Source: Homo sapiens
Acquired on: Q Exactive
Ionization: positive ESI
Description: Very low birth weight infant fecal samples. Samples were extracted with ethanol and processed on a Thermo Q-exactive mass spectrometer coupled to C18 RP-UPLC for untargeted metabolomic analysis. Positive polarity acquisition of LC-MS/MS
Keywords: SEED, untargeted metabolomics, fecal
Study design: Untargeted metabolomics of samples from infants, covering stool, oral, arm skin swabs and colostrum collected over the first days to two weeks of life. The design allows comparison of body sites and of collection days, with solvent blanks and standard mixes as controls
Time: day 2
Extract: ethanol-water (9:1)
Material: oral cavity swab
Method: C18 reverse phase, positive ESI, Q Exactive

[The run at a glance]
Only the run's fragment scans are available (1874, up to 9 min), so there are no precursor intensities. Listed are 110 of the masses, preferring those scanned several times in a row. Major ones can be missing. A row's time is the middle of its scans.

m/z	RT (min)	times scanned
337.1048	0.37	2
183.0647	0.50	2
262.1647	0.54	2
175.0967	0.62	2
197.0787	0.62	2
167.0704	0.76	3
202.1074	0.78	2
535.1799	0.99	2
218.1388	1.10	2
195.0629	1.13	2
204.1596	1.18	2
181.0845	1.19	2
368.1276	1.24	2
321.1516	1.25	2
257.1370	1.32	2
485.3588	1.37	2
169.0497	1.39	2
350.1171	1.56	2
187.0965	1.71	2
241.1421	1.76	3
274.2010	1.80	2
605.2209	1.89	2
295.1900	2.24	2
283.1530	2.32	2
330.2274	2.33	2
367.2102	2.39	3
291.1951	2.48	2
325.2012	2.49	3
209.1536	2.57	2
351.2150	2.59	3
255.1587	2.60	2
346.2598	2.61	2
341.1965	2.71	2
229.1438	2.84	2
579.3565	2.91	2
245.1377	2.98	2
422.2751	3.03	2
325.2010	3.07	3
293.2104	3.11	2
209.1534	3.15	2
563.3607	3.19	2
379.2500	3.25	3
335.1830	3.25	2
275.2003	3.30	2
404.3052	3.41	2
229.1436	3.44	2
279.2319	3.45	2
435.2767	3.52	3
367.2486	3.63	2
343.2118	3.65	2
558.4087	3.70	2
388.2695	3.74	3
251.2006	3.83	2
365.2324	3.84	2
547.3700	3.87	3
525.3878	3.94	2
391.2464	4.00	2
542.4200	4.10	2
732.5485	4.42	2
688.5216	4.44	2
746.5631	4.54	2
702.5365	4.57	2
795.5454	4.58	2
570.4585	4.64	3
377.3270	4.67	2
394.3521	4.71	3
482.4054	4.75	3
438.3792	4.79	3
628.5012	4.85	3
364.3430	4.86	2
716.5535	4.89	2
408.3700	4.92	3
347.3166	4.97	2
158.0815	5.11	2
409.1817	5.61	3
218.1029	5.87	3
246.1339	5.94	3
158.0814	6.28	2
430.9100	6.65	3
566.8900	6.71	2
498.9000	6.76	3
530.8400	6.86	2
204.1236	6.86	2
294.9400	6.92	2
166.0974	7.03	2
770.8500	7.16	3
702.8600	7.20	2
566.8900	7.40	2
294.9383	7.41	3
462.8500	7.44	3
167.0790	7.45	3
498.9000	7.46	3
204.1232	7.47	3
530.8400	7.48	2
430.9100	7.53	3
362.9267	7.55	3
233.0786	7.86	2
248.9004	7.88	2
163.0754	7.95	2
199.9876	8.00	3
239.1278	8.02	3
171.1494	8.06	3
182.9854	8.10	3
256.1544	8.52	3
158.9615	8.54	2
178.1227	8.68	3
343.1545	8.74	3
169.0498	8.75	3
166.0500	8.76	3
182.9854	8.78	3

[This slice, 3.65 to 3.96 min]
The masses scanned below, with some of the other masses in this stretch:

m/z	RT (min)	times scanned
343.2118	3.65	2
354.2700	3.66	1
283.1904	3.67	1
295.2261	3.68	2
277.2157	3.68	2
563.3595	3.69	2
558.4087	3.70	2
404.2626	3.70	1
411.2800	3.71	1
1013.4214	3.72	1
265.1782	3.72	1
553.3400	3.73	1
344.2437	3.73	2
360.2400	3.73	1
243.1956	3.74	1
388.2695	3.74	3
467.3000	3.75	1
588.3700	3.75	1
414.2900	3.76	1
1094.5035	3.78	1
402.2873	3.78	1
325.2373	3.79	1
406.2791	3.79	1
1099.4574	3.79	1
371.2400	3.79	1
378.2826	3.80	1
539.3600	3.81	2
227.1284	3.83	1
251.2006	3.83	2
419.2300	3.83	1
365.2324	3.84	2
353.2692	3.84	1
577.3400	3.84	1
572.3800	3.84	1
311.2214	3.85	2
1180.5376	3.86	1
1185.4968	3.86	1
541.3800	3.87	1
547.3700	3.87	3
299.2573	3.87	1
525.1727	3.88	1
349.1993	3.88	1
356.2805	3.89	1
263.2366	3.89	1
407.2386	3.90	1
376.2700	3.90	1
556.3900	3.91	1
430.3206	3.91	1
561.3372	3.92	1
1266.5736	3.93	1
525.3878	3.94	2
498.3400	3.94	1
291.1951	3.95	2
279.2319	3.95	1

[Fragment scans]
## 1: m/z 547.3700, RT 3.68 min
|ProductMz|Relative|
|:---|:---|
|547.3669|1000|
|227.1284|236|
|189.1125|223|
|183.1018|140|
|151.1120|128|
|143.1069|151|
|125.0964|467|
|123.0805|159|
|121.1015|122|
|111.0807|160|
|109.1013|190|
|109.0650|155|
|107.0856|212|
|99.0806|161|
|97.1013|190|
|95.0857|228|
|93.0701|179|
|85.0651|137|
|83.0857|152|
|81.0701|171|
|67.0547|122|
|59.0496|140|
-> Low-mass fragments fit 121.1015 C9H13+, 109.1013 C8H13+, 107.0856 C8H11+, 97.1013 C7H13+, 95.0857 C7H11+, 93.0701 C7H9+, 85.0651 C5H9O+, 83.0857 C6H11+, 81.0701 C6H9+, 67.0547 C5H7+, 59.0496 C3H7O+. Formula: undetermined. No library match.

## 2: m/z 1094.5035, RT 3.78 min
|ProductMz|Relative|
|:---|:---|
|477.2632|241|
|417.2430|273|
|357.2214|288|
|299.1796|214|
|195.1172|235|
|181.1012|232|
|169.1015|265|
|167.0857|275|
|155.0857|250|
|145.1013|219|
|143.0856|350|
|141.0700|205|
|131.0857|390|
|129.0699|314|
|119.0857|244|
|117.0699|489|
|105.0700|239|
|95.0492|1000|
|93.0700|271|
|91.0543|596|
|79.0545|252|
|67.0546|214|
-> Low-mass fragments fit 169.1015 C13H13+, 155.0857 C12H11+, 145.1013 C11H13+, 143.0856 C11H11+, 141.0700 C11H9+, 131.0857 C10H11+, 129.0699 C10H9+, 119.0857 C9H11+, 117.0699 C9H9+, 105.0700 C8H9+, 93.0700 C7H9+, 91.0543 C7H7+, 79.0545 C6H7+, 67.0546 C5H7+. Formula: undetermined. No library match.

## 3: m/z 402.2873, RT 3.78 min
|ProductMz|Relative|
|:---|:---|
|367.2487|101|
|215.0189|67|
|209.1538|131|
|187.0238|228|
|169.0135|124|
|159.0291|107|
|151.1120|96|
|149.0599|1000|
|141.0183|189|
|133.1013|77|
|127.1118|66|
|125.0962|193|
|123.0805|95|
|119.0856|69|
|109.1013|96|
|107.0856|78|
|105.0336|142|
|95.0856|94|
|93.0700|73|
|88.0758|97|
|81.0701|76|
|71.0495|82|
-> Ion C21H40NO6+, likely [M+NH4]+ of C21H36O6; structure open. Estimated probability 0.80.
Assigned peaks:
  71.0495 C4H7O+
  81.0701 C6H9+
  93.0700 C7H9+
  95.0856 C7H11+
  105.0336 C7H5O+
  107.0856 C8H11+
  109.1013 C8H13+
  119.0856 C9H11+
  125.0962 C8H13O+
  127.1118 C8H15O+
  133.1013 C10H13+
  141.0183 C6H5O4+
  149.0599 C9H9O2+
  151.1120 C10H15O+
  159.0291 C6H7O5+
  169.0135 C7H5O5+
  187.0238 C7H7O6+
  209.1538 C13H21O2+
  367.2487 C21H35O5+ (loss of H2O + NH3)

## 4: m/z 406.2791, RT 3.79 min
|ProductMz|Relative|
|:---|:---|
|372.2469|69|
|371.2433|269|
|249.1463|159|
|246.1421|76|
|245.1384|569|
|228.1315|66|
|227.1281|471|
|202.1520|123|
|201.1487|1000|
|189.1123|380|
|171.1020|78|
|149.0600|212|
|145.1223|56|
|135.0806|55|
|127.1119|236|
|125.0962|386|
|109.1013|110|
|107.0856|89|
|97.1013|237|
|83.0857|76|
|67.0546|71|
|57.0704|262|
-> Tentative composition C20H40NO7+.
Assigned peaks:
  57.0704 C4H9+
  67.0546 C5H7+
  83.0857 C6H11+
  97.1013 C7H13+
  107.0856 C8H11+
  109.1013 C8H13+
  125.0962 C8H13O+
  127.1119 C8H15O+
  135.0806 C9H11O+
  145.1223 C8H17O2+
  149.0600 C9H9O2+
  171.1020 C9H15O3+
  189.1123 C9H17O4+
  201.1487 C11H21O3+
  245.1384 C12H21O5+
  371.2433 C20H35O6+ (loss of H2O + NH3)

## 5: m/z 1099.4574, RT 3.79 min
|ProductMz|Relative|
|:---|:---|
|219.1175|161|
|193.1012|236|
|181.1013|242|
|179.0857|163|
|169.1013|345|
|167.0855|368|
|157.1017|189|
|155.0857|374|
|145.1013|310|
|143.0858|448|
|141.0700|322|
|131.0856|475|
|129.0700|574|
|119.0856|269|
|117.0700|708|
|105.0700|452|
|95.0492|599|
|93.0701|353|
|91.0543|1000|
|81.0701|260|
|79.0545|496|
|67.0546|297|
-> Low-mass fragments fit 169.1013 C13H13+, 157.1017 C12H13+, 155.0857 C12H11+, 145.1013 C11H13+, 143.0858 C11H11+, 141.0700 C11H9+, 131.0856 C10H11+, 129.0700 C10H9+, 119.0856 C9H11+, 117.0700 C9H9+, 105.0700 C8H9+, 93.0701 C7H9+, 91.0543 C7H7+, 81.0701 C6H9+, 79.0545 C6H7+, 67.0546 C5H7+. Formula: undetermined. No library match.

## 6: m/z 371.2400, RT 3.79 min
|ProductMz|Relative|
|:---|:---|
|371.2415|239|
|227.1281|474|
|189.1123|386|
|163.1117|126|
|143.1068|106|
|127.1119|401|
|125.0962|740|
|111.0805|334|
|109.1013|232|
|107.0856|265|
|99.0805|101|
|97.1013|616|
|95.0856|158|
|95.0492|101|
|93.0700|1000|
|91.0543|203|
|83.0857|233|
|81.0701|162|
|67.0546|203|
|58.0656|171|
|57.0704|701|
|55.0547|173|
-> Tentative composition C20H35O6+. Estimated probability 0.88.
Assigned peaks:
  55.0547 C4H7+
  57.0704 C4H9+
  67.0546 C5H7+
  81.0701 C6H9+
  83.0857 C6H11+
  91.0543 C7H7+
  93.0700 C7H9+
  95.0492 C6H7O+
  95.0856 C7H11+
  97.1013 C7H13+
  99.0805 C6H11O+
  107.0856 C8H11+
  109.1013 C8H13+
  111.0805 C7H11O+
  125.0962 C8H13O+
  127.1119 C8H15O+
  143.1068 C8H15O2+
  163.1117 C11H15O+
  189.1123 C9H17O4+
  227.1281 C12H19O4+
  371.2415 C20H35O6+ precursor

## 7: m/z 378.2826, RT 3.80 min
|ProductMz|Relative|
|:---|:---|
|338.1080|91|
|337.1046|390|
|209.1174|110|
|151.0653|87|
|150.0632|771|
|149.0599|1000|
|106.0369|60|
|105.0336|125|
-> Tentative composition C19H40NO6+. This scan alone may not settle the call. Some main peaks are unassigned, so the spectrum may be mixed.

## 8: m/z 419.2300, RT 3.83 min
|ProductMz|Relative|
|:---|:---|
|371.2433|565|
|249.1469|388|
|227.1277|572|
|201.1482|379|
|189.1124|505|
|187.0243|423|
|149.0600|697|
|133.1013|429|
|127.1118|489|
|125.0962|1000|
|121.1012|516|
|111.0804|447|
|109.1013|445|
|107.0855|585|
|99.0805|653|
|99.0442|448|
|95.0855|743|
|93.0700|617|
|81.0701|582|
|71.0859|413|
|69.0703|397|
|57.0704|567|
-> Low-mass fragments fit 133.1013 C10H13+, 121.1012 C9H13+, 109.1013 C8H13+, 107.0855 C8H11+, 95.0855 C7H11+, 93.0700 C7H9+, 81.0701 C6H9+, 71.0859 C5H11+, 69.0703 C5H9+, 57.0704 C4H9+. Candidate ion formulas, none certain: C20H35O9+ 0.16. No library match. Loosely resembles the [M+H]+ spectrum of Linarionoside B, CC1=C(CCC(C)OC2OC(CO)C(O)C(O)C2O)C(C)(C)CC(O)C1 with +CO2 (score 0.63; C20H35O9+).

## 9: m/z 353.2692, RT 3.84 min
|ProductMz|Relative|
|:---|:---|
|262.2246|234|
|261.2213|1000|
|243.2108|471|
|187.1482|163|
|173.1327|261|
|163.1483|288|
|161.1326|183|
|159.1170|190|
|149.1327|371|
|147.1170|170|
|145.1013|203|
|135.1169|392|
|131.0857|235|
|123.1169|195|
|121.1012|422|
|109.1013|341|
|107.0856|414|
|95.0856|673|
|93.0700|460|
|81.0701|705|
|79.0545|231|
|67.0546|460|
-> Tentatively the lipid MG 18:3 (C21H36O4, [M+H]+). Estimated probability 0.57.
Assigned peaks:
  67.0546 C5H7+
  79.0545 C6H7+
  81.0701 C6H9+
  93.0700 C7H9+
  95.0856 C7H11+
  107.0856 C8H11+
  109.1013 C8H13+
  121.1012 C9H13+
  123.1169 C9H15+
  131.0857 C10H11+
  135.1169 C10H15+
  145.1013 C11H13+
  147.1170 C11H15+
  149.1327 C11H17+
  159.1170 C12H15+
  161.1326 C12H17+
  163.1483 C12H19+
  173.1327 C13H17+
  187.1482 C14H19+
  243.2108 C18H27+
  261.2213 C18H29O+ (loss of C3H8O3)

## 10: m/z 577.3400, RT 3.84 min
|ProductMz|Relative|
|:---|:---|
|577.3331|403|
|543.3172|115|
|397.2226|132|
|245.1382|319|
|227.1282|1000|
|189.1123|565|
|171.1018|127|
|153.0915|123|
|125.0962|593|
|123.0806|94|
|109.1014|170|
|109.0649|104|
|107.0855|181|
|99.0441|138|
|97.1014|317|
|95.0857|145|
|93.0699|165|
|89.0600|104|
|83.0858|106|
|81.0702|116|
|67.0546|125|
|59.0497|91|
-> Low-mass fragments fit 109.1014 C8H13+, 107.0855 C8H11+, 97.1014 C7H13+, 95.0857 C7H11+, 93.0699 C7H9+, 89.0600 C4H9O2+, 83.0858 C6H11+, 81.0702 C6H9+, 67.0546 C5H7+, 59.0497 C3H7O+. Candidate ion formulas, none certain: C32H49O9+ 0.15; C29H53O9S+ 0.09. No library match.

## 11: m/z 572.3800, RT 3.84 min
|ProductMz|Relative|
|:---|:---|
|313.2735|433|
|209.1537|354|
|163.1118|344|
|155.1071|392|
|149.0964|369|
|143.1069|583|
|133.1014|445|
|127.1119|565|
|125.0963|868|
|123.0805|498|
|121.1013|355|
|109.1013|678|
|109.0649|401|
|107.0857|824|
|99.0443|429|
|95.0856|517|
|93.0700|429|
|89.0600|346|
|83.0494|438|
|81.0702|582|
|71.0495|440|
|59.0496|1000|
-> Tentative composition C30H54NO9+. This scan alone may not settle the call. Estimated probability 0.69.
Assigned peaks:
  59.0496 C3H7O+
  71.0495 C4H7O+
  81.0702 C6H9+
  83.0494 C5H7O+
  89.0600 C4H9O2+
  93.0700 C7H9+
  95.0856 C7H11+
  99.0443 C5H7O2+
  107.0857 C8H11+
  109.0649 C7H9O+
  109.1013 C8H13+
  121.1013 C9H13+
  125.0963 C8H13O+
  127.1119 C8H15O+
  133.1014 C10H13+
  143.1069 C8H15O2+
  149.0964 C10H13O+
  155.1071 C9H15O2+
  163.1118 C11H15O+
  209.1537 C13H21O2+
  313.2735 C19H37O3+

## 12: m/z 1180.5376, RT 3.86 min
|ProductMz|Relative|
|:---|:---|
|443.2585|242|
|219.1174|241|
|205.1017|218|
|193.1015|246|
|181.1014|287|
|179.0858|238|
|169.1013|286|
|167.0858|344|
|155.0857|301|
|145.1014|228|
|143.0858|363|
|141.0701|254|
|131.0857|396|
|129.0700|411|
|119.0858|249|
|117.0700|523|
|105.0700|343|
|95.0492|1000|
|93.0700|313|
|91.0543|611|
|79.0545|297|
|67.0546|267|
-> Low-mass fragments fit 169.1013 C13H13+, 155.0857 C12H11+, 145.1014 C11H13+, 143.0858 C11H11+, 141.0701 C11H9+, 131.0857 C10H11+, 129.0700 C10H9+, 119.0858 C9H11+, 117.0700 C9H9+, 105.0700 C8H9+, 93.0700 C7H9+, 91.0543 C7H7+, 79.0545 C6H7+, 67.0546 C5H7+. Formula: undetermined. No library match.

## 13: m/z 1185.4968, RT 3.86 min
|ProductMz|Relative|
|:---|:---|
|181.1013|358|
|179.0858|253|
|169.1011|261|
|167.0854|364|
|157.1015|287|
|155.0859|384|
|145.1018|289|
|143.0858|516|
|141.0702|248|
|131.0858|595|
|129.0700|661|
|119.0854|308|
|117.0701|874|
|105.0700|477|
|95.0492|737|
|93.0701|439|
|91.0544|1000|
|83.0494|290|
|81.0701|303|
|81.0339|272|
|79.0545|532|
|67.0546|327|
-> Low-mass fragments fit 169.1011 C13H13+, 157.1015 C12H13+, 155.0859 C12H11+, 145.1018 C11H13+, 143.0858 C11H11+, 141.0702 C11H9+, 131.0858 C10H11+, 129.0700 C10H9+, 119.0854 C9H11+, 117.0701 C9H9+, 105.0700 C8H9+, 93.0701 C7H9+, 91.0544 C7H7+, 81.0701 C6H9+, 81.0339 C5H5O+, 79.0545 C6H7+, 67.0546 C5H7+. Formula: undetermined. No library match.

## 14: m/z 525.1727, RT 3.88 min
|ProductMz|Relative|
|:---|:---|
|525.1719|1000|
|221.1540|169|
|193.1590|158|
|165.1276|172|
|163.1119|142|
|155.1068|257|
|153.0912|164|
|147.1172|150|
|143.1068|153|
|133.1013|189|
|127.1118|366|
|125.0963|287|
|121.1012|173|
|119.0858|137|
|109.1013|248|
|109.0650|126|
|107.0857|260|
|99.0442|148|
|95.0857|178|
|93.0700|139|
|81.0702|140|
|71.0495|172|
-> Tentative composition C26H30NaO10+. This ion alone may not settle the call. Estimated probability 0.75.
Assigned peaks:
  71.0495 C4H7O+
  81.0702 C6H9+
  93.0700 C7H9+
  95.0857 C7H11+
  99.0442 C5H7O2+
  107.0857 C8H11+
  109.0650 C7H9O+
  109.1013 C8H13+
  119.0858 C9H11+
  121.1012 C9H13+
  125.0963 C8H13O+
  127.1118 C8H15O+
  133.1013 C10H13+
  143.1068 C8H15O2+
  147.1172 C11H15+
  153.0912 C9H13O2+
  155.1068 C9H15O2+
  163.1119 C11H15O+
  165.1276 C11H17O+
  193.1590 C13H21O+
  221.1540 C14H21O2+
  525.1719 C26H30NaO10+ precursor

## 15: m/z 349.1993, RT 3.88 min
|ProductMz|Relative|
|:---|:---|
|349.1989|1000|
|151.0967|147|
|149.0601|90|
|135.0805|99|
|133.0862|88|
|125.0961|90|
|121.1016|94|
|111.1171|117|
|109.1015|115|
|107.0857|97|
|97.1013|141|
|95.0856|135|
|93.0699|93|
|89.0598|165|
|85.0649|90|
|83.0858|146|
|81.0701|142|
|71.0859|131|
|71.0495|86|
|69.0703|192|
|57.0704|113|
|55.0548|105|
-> Ion C18H30NaO5+, likely [M+Na]+ of C18H30O5; structure open. Estimated probability 0.90.
Assigned peaks:
  55.0548 C4H7+
  57.0704 C4H9+
  69.0703 C5H9+
  71.0495 C4H7O+
  71.0859 C5H11+
  81.0701 C6H9+
  83.0858 C6H11+
  85.0649 C5H9O+
  93.0699 C7H9+
  95.0856 C7H11+
  97.1013 C7H13+
  107.0857 C8H11+
  109.1015 C8H13+
  111.1171 C8H15+
  121.1016 C9H13+
  125.0961 C8H13O+
  135.0805 C9H11O+
  149.0601 C9H9O2+
  151.0967 C6H15O4+
  349.1989 C18H30NaO5+ precursor

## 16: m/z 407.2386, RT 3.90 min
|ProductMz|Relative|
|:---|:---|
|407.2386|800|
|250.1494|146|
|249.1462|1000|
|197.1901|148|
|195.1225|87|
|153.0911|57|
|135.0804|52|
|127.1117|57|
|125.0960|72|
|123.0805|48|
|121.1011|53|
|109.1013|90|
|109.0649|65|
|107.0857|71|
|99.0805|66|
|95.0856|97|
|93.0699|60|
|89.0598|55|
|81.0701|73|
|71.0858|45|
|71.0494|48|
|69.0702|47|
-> Candidate ion formulas, none certain: C18H35N2O8+ 0.66. The first would be C18H34N2O8 as [M+H]+. If C18H35N2O8+: fragments: 249.1462 C10H21N2O5+, 197.1901 C13H25O+, 195.1225 C8H19O5+, 153.0911 C9H13O2+, 135.0804 C9H11O+, 127.1117 C8H15O+, 125.0960 C8H13O+, 121.1011 C9H13+, 109.1013 C8H13+, 109.0649 C7H9O+, 107.0857 C8H11+, 99.0805 C6H11O+, 95.0856 C7H11+, 93.0699 C7H9+, 89.0598 C4H9O2+, 81.0701 C6H9+, 71.0858 C5H11+, 71.0494 C4H7O+, 69.0702 C5H9+. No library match.

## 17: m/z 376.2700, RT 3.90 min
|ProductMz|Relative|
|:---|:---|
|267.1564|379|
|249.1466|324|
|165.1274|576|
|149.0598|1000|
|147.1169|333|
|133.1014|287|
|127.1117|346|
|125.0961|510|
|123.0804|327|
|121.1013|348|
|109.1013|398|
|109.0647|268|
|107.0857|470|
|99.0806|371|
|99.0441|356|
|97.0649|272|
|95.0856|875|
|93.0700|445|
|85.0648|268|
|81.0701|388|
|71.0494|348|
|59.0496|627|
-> Ion C19H38NO6+, likely [M+NH4]+ of C19H34O6; structure open. Estimated probability 0.79.
Assigned peaks:
  59.0496 C3H7O+
  71.0494 C4H7O+
  81.0701 C6H9+
  85.0648 C5H9O+
  93.0700 C7H9+
  95.0856 C7H11+
  97.0649 C6H9O+
  99.0441 C5H7O2+
  99.0806 C6H11O+
  107.0857 C8H11+
  109.0647 C7H9O+
  109.1013 C8H13+
  121.1013 C9H13+
  125.0961 C8H13O+
  127.1117 C8H15O+
  133.1014 C10H13+
  147.1169 C11H15+
  149.0598 C9H9O2+
  165.1274 C11H17O+

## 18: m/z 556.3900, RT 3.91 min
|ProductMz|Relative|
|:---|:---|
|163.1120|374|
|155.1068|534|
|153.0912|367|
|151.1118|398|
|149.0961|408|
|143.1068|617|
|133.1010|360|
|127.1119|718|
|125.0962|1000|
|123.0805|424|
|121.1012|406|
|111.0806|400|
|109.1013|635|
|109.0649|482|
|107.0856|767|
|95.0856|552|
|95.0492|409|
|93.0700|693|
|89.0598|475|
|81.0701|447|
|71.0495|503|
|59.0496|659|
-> Low-mass fragments fit 133.1010 C10H13+, 121.1012 C9H13+, 109.1013 C8H13+, 107.0856 C8H11+, 95.0856 C7H11+, 93.0700 C7H9+, 89.0598 C4H9O2+, 81.0701 C6H9+, 71.0495 C4H7O+, 59.0496 C3H7O+. Formula: undetermined. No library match.

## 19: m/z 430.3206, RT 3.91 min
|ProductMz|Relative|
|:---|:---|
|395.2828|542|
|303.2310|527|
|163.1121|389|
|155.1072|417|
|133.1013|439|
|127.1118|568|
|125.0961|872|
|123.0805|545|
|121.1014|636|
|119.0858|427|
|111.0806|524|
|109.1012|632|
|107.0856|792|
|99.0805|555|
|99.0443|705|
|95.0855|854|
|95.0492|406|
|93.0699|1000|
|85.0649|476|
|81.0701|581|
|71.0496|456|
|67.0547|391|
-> Losses from the precursor: H2O + NH3 to 395.2828. Low-mass fragments fit 155.1072 C9H15O2+, 133.1013 C10H13+, 121.1014 C9H13+, 119.0858 C9H11+, 109.1012 C8H13+, 107.0856 C8H11+, 95.0855 C7H11+, 93.0699 C7H9+, 81.0701 C6H9+, 71.0496 C4H7O+, 67.0547 C5H7+. Formula: undetermined. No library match.

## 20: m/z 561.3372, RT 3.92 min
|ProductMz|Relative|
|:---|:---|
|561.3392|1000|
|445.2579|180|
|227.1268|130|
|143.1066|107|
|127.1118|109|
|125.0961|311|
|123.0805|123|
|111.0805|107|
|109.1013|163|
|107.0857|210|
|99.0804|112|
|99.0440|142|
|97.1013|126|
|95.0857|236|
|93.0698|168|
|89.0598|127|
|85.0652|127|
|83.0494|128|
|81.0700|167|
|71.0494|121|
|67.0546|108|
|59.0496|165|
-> Ion C30H50NaO8+, likely [M+Na]+ of C30H50O8; structure open. This scan alone may not settle the call. Estimated probability 0.85.
Assigned peaks:
  59.0496 C3H7O+
  67.0546 C5H7+
  71.0494 C4H7O+
  81.0700 C6H9+
  83.0494 C5H7O+
  85.0652 C5H9O+
  93.0698 C7H9+
  95.0857 C7H11+
  97.1013 C7H13+
  99.0440 C5H7O2+
  99.0804 C6H11O+
  107.0857 C8H11+
  109.1013 C8H13+
  111.0805 C7H11O+
  125.0961 C8H13O+
  127.1118 C8H15O+
  143.1066 C8H15O2+
  445.2579 C24H38NaO6+
  561.3392 C30H50NaO8+ precursor

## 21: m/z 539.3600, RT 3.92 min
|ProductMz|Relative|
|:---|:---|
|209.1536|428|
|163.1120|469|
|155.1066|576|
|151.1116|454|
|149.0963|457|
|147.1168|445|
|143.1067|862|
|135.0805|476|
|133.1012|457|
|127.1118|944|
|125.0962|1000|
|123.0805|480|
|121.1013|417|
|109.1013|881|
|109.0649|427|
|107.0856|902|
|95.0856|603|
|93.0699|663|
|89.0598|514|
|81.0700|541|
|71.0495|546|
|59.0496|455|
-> Tentative composition C30H51O8+. Estimated probability 0.88.
Assigned peaks:
  59.0496 C3H7O+
  71.0495 C4H7O+
  81.0700 C6H9+
  93.0699 C7H9+
  95.0856 C7H11+
  107.0856 C8H11+
  109.0649 C7H9O+
  109.1013 C8H13+
  121.1013 C9H13+
  125.0962 C8H13O+
  127.1118 C8H15O+
  133.1012 C10H13+
  135.0805 C9H11O+
  143.1067 C8H15O2+
  147.1168 C11H15+
  149.0963 C10H13O+
  151.1116 C10H15O+
  155.1066 C9H15O2+
  163.1120 C11H15O+
  209.1536 C13H21O2+

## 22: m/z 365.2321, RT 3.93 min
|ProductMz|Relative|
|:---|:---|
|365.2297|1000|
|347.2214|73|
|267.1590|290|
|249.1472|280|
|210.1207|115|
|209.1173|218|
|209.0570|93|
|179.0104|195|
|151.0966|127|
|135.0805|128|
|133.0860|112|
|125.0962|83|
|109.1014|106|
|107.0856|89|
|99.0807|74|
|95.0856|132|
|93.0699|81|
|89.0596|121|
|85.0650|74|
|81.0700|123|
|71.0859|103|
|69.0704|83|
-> Losses from the precursor: H2O to 347.2214. Candidate ion formulas, none certain: C21H33O5+ 0.89. If C21H33O5+: assigned ions: 347.2214 C21H31O4+, 267.1590 C15H23O4+, 249.1472 C15H21O3+, 209.1173 C12H17O3+, 151.0966 C6H15O4+, 135.0805 C9H11O+, 125.0962 C8H13O+, 109.1014 C8H13+, 107.0856 C8H11+, 99.0807 C6H11O+, 95.0856 C7H11+, 93.0699 C7H9+, 85.0650 C5H9O+, 81.0700 C6H9+, 71.0859 C5H11+, 69.0704 C5H9+. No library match.

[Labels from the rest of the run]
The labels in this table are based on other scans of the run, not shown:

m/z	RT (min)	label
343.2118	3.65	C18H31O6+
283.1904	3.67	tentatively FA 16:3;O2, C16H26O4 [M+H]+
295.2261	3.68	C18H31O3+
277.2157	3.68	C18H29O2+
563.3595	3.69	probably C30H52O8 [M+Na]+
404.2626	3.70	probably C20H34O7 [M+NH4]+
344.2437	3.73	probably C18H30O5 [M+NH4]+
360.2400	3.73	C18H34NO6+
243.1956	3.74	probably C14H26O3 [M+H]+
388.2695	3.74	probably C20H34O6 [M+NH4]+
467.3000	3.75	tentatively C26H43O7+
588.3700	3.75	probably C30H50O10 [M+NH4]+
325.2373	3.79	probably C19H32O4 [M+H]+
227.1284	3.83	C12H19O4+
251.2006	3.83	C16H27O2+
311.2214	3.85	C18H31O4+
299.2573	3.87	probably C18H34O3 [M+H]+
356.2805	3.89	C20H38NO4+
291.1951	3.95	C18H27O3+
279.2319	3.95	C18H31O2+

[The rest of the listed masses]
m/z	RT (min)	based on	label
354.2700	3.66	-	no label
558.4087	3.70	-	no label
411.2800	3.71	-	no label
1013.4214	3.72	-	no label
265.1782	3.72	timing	probably [M+H-H2O]+ of the molecule that gives 283.1904 (tentatively FA 16:3;O2)
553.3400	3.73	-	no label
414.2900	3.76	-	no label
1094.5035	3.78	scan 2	no label
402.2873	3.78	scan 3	probably C21H36O6 [M+NH4]+
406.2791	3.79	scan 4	tentatively C20H40NO7+
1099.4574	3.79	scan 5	no label
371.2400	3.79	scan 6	tentatively C20H35O6+
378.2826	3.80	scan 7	tentatively C19H40NO6+ (the spectrum may be mixed)
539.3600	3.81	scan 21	tentatively C30H51O8+
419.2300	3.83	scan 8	no label
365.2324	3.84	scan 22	no label
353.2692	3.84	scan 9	tentatively MG 18:3, C21H36O4 [M+H]+
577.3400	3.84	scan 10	no label
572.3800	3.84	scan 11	tentatively C30H54NO9+
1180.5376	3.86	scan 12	no label
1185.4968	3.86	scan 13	no label
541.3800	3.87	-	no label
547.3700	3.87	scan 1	no label
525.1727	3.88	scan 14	tentatively C26H30NaO10+
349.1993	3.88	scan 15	probably C18H30O5 [M+Na]+
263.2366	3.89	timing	probably [M+H-2H2O]+ of the molecule that gives 299.2573 (C18H34O3)
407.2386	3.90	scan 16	no label
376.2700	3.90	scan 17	probably C19H34O6 [M+NH4]+
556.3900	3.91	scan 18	no label
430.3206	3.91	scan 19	no label
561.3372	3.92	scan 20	probably C30H50O8 [M+Na]+
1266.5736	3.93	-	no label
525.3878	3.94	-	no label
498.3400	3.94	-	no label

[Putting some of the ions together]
- At 3.67 min, 2 masses probably come from one molecule, tentatively FA 16:3;O2 (C16H26O4): 283.1904 [M+H]+ and 265.1782 [M+H-H2O]+.
- At 3.87 min, 2 masses probably come from one molecule, C18H34O3: 299.2573 [M+H]+ and 263.2366 [M+H-2H2O]+.